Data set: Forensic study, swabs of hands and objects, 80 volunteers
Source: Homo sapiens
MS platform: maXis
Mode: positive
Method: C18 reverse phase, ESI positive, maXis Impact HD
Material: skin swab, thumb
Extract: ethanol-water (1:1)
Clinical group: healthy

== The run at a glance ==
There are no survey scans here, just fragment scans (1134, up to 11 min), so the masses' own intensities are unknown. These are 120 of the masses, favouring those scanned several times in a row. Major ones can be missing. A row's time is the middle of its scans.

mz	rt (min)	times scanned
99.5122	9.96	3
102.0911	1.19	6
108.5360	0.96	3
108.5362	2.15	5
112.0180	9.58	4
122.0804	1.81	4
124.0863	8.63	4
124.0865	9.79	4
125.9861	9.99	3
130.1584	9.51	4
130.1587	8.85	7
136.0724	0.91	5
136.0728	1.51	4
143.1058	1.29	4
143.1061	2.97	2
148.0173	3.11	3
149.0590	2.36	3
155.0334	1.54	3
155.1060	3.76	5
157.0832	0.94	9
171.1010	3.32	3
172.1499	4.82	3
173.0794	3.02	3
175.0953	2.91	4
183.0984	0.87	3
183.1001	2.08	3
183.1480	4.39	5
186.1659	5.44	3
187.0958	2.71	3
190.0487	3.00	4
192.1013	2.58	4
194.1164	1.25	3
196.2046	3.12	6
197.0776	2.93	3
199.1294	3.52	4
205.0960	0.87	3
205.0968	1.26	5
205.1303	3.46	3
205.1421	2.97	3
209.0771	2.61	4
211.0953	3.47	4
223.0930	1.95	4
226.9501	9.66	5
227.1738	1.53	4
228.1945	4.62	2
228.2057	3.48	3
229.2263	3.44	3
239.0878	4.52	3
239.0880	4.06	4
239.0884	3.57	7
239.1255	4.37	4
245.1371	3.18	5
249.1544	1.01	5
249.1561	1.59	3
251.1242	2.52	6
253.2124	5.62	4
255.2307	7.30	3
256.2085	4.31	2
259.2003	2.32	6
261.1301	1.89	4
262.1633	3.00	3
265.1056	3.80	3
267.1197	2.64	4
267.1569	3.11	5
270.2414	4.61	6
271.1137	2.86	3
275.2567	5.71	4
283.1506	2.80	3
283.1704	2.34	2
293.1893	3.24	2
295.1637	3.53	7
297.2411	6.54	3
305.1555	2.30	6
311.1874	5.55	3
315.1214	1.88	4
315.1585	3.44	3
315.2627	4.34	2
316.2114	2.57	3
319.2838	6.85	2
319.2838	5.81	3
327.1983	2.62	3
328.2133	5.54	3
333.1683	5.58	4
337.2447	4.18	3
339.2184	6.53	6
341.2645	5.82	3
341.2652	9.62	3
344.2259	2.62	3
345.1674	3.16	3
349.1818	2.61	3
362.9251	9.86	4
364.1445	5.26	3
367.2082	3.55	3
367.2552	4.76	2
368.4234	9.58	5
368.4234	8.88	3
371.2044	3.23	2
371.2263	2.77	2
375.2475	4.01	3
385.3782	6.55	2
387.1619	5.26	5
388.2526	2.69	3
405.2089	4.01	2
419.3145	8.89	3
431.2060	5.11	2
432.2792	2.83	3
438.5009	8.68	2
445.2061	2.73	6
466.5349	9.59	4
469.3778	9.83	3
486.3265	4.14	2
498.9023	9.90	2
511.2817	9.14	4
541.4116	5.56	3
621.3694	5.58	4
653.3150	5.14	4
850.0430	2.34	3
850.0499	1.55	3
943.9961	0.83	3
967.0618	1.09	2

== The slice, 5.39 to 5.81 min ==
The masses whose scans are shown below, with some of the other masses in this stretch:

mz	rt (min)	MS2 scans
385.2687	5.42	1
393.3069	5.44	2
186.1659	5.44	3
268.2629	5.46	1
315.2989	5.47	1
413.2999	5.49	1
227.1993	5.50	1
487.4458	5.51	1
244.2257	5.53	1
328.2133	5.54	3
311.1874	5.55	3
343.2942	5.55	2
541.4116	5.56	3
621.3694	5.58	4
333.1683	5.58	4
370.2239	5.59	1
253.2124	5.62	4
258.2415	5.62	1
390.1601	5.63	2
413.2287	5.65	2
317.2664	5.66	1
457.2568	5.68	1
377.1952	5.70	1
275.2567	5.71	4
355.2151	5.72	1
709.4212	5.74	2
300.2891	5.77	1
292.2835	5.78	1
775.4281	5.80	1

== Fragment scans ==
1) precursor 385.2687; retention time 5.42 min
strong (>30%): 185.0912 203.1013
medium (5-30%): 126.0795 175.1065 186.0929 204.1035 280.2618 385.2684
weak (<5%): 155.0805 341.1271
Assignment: Tentative formulas, best first: C20H37N2O5+ 0.40.

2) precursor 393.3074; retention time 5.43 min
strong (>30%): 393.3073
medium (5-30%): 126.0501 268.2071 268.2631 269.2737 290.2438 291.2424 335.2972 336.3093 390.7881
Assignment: Composition C21H42N2NaO3+; not identified further. Another ion of the same compound would help confirm this.

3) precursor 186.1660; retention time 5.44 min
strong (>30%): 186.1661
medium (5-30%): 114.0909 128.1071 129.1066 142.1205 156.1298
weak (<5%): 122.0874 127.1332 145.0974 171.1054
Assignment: No annotation.

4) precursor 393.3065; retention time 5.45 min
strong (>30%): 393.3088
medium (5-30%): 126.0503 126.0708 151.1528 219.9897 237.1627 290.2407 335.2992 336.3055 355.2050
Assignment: Tentative composition C21H42N2NaO3+. Another ion of the same compound would help confirm this. Much of the strong signal is not assigned to this ion.

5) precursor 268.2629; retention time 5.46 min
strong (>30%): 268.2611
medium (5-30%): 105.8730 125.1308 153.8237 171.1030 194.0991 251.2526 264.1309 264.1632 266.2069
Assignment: Tentative composition C17H34NO+.

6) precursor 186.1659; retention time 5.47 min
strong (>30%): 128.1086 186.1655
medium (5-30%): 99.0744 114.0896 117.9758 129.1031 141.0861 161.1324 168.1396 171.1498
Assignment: Unassigned.

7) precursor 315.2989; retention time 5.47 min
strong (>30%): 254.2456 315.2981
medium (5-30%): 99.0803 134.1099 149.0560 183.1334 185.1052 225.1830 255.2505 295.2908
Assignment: Tentative formulas, best first: C18H39N2O2+ 0.46.

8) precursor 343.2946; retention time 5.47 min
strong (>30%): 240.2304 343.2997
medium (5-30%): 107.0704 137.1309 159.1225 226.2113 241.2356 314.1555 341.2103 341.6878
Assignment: Tentative composition C19H39N2O3+.

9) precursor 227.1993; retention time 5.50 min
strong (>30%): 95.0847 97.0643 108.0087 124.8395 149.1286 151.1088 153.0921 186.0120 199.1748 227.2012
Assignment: Tentative composition C14H27O2+. Much of the strong signal is not assigned to this ion.

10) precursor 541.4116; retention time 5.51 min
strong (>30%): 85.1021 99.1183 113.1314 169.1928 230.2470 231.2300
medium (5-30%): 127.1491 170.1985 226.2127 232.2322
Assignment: By mass alone: 113.1314 C8H17+.

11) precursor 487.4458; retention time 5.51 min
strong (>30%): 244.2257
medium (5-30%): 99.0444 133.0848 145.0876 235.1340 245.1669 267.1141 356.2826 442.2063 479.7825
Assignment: Tentative composition C28H59N2O4+. A better scan would help confirm this. Much of the strong signal is not assigned to this ion.

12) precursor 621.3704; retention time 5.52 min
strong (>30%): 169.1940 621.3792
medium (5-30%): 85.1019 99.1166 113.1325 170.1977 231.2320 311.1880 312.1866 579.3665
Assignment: Tentative composition C28H61O10S2+. (p = 0.77). Class: Organic sulfuric acids and derivatives.
Assigned peaks:
- 311.1880: C14H31O5S+
- 231.2320: C14H31O2+
- 169.1940: C12H25+
- 113.1325: C8H17+
- 99.1166: C7H15+
- 85.1019: C6H13+
Ranked candidates for C14H30O5S [2M+H]+:
- C12-ae1s (tentative), CCCCCCCCCCCCOCCOS(=O)(=O)O (0.11)
- something else (0.89)

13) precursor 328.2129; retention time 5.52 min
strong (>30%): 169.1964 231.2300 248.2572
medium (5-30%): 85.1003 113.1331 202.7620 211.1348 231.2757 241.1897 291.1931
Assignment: Neutral losses: SO3 to 248.2572. By mass alone: 113.1331 C8H17+, 85.1003 C6H13+.

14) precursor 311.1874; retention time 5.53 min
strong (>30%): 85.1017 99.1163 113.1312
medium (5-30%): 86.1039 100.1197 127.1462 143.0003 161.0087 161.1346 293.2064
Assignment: By mass alone: 113.1312 C8H17+, 99.1163 C7H15+, 85.1017 C6H13+. Tentative formulas, best first: C16H28N2O2P+ 0.17.

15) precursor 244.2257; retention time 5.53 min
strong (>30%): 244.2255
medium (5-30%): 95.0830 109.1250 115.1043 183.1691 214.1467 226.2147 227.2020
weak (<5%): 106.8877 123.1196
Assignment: Composition C14H30NO2+; not identified further.

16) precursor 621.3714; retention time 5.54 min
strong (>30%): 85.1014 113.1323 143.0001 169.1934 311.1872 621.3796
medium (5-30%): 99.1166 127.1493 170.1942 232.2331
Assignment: By mass alone: 169.1934 C12H25+, 113.1323 C8H17+, 99.1166 C7H15+, 85.1014 C6H13+.

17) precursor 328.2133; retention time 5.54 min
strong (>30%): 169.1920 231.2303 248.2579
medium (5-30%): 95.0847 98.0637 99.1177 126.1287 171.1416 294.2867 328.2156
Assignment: Neutral losses: SO3 to 248.2579. By mass alone: 95.0847 C7H11+.

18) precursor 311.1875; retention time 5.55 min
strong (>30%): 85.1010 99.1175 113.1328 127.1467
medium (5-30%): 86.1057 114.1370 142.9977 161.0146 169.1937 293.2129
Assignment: By mass alone: 169.1937 C12H25+, 142.9977 C5H3O5+, 127.1467 C9H19+, 113.1328 C8H17+, 99.1175 C7H15+, 85.1010 C6H13+. Tentative formulas, best first: C16H28N2O2P+ 0.16.

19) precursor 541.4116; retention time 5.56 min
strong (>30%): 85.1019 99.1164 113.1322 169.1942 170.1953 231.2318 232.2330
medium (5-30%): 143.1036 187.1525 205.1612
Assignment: By mass alone: 169.1942 C12H25+, 113.1322 C8H17+, 99.1164 C7H15+, 85.1019 C6H13+.

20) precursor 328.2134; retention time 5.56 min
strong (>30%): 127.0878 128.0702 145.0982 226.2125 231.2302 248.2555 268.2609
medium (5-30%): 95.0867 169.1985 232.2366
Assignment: Neutral losses: SO3 to 248.2555.

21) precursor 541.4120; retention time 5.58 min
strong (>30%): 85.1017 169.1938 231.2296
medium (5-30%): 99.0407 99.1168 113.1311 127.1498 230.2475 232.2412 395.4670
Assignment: By mass alone: 169.1938 C12H25+, 113.1311 C8H17+, 99.1168 C7H15+, 85.1017 C6H13+.

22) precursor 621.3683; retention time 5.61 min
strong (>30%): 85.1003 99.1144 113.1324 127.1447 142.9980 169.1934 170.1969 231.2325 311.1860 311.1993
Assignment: Tentative composition C28H61O10S2+. A better scan would help confirm this.

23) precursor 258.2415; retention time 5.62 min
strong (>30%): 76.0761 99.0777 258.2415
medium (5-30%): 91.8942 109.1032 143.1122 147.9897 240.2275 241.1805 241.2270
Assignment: Tentative composition C15H32NO2+. Much of the strong signal is not assigned to this ion.

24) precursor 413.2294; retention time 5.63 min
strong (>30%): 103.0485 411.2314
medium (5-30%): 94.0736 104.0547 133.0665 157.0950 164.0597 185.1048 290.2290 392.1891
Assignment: No confident match or formula.

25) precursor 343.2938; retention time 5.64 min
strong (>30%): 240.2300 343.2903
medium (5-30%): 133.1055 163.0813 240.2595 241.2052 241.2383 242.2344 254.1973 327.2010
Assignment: Tentative formulas, best first: C19H39N2O3+ 0.19.

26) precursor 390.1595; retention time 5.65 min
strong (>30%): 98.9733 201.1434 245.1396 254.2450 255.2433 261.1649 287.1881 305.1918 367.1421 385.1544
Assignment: No confident match or formula.

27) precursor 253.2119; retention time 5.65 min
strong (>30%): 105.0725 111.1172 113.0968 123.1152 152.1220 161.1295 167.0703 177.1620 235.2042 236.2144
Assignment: No annotation.

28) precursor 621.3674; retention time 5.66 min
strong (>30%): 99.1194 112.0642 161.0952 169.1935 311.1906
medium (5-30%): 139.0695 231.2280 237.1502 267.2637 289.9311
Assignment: Tentative composition C28H61O10S2+. A better scan would help confirm this. Much of the strong signal is not assigned to this ion.

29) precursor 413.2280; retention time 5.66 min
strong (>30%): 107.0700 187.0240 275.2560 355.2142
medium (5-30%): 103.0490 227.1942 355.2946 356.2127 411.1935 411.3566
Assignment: By mass alone: 107.0700 C4H11O3+, 103.0490 C3H7N2O2+.

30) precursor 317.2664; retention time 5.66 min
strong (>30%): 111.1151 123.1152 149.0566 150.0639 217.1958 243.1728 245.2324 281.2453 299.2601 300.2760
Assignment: Tentative composition C18H37O4+. Much of the strong signal is not assigned to this ion.

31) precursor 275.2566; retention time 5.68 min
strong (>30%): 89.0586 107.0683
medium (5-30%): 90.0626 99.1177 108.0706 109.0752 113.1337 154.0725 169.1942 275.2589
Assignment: Likely formula C16H34O3 ([M+H]+, ion C16H35O3+). Much of the strong signal is not assigned to this ion.

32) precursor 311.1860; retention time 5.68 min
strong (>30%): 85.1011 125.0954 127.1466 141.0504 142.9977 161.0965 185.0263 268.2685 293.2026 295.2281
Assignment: Tentative composition C17H27O5+. The call may need more than this one scan. Much of the strong signal is not assigned to this ion.

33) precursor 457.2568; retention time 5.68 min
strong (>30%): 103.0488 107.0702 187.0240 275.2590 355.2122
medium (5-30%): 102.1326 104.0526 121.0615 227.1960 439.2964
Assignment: By mass alone: 107.0702 C4H11O3+, 103.0488 C3H7N2O2+.

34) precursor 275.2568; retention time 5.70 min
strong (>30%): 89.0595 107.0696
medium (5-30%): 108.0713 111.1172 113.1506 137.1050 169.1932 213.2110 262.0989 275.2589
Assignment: Likely 2-(2-dodecoxyethoxy)ethanol, CCCCCCCCCCCCOCCOCCO or a close isomer (C16H34O3, [M+H]+). (p = 0.72). Class: Organooxygen compounds.
Assigned peaks:
- 275.2589: C16H35O3+ (precursor)
- 111.1172: C8H15+
- 107.0696: C4H11O3+

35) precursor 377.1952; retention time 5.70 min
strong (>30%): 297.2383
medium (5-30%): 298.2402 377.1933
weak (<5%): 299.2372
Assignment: Likely formula C16H34O6S ([M+Na]+, ion C16H34NaO6S+). (p = 0.85).
Assigned peaks:
- 377.1933: C16H34NaO6S+ (precursor)
- 297.2383: C16H34NaO3+ (SO3 lost)
Ranked candidates for C16H34O6S [M+Na]+:
- 2-(2-dodecoxyethoxy)ethyl hydrogen sulfate, CCCCCCCCCCCCOCCOCCOS(=O)(=O)O (0.46)
- something else (0.54)

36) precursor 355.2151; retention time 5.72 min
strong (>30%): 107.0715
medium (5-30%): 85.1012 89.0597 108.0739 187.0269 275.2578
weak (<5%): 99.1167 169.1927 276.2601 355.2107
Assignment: Appears at about the same time as scan 35, and together they fit one molecule, C16H34O6S, as [M+Na]+ there and [M+H]+ here. That would make the ion C16H35O6S+.

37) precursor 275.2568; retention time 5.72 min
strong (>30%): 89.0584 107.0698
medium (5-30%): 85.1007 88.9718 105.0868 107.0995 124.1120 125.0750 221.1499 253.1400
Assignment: [M+H]+ of C16H34O3; a weak lead is 2-(2-dodecoxyethoxy)ethanol, CCCCCCCCCCCCOCCOCCO or something close to it. (p = 0.66).
Assigned peaks:
- 107.0698: C4H11O3+
- 85.1007: C6H13+

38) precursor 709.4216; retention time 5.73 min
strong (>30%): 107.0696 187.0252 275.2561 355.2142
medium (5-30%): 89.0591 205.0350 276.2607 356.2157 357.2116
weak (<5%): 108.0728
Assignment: Appears at about the same time as scan 35, and together they fit one molecule, C16H34O6S, as [M+Na]+ there and [2M+H]+ here. The ion is then C32H69O12S2+.
Assigned peaks:
- 357.2116: C15H33O9+
- 355.2142: C16H35O6S+
- 275.2561: C16H35O3+
- 107.0696: C4H11O3+
- 89.0591: C4H9O2+

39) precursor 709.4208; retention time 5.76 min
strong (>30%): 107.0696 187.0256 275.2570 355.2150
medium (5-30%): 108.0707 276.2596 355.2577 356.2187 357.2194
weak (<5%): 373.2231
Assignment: Elutes with scan 35, and the two masses fit one molecule, C16H34O6S, as [M+Na]+ there and [2M+H]+ here. The ion is then C32H69O12S2+.
Assigned peaks:
- 355.2150: C16H35O6S+
- 275.2570: C16H35O3+
- 187.0256: C4H11O6S+
- 107.0696: C4H11O3+

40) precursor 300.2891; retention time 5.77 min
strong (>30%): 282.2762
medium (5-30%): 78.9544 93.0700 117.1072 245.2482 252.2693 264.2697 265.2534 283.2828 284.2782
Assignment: Composition C18H38NO2+; not identified further.

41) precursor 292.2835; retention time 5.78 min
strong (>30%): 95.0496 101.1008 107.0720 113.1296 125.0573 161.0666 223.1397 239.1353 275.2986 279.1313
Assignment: No annotation.

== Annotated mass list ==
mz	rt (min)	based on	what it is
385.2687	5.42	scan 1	unassigned
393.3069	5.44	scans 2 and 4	probably C21H42N2NaO3+
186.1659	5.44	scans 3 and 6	unassigned
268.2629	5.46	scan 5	tentatively C17H34NO+
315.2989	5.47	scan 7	unassigned
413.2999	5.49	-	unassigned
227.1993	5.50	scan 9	tentatively C14H27O2+ (the spectrum may be mixed)
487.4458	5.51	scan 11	tentatively C28H59N2O4+ (the spectrum may be mixed)
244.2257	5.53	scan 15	probably C14H30NO2+
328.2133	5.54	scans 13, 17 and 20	unassigned
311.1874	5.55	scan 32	tentatively C17H27O5+ (the spectrum may be mixed)
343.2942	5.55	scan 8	tentatively C19H39N2O3+
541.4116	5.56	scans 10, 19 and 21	unassigned
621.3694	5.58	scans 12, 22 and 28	tentatively C28H61O10S2+
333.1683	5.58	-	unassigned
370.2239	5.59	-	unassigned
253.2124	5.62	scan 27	unassigned
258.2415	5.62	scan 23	tentatively C15H32NO2+ (the spectrum may be mixed)
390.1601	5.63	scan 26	unassigned
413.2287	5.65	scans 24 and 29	unassigned
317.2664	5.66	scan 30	tentatively C18H37O4+ (the spectrum may be mixed)
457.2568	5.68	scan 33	unassigned
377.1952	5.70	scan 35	probably C16H34O6S [M+Na]+
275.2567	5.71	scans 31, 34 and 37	likely 2-(2-dodecoxyethoxy)ethanol or an isomer, C16H34O3 [M+H]+, usually a lab contaminant
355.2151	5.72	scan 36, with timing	probably [M+H]+ of the molecule that gives 377.1952 (C16H34O6S)
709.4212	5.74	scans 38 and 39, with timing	probably [2M+H]+ of the molecule that gives 377.1952 (C16H34O6S)
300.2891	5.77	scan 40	probably C18H38NO2+
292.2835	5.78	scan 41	unassigned
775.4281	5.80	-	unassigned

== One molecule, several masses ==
- At 5.70 min, 3 masses probably come from one molecule, C16H34O6S: 377.1952 [M+Na]+, 355.2151 [M+H]+ and 709.4212 [2M+H]+.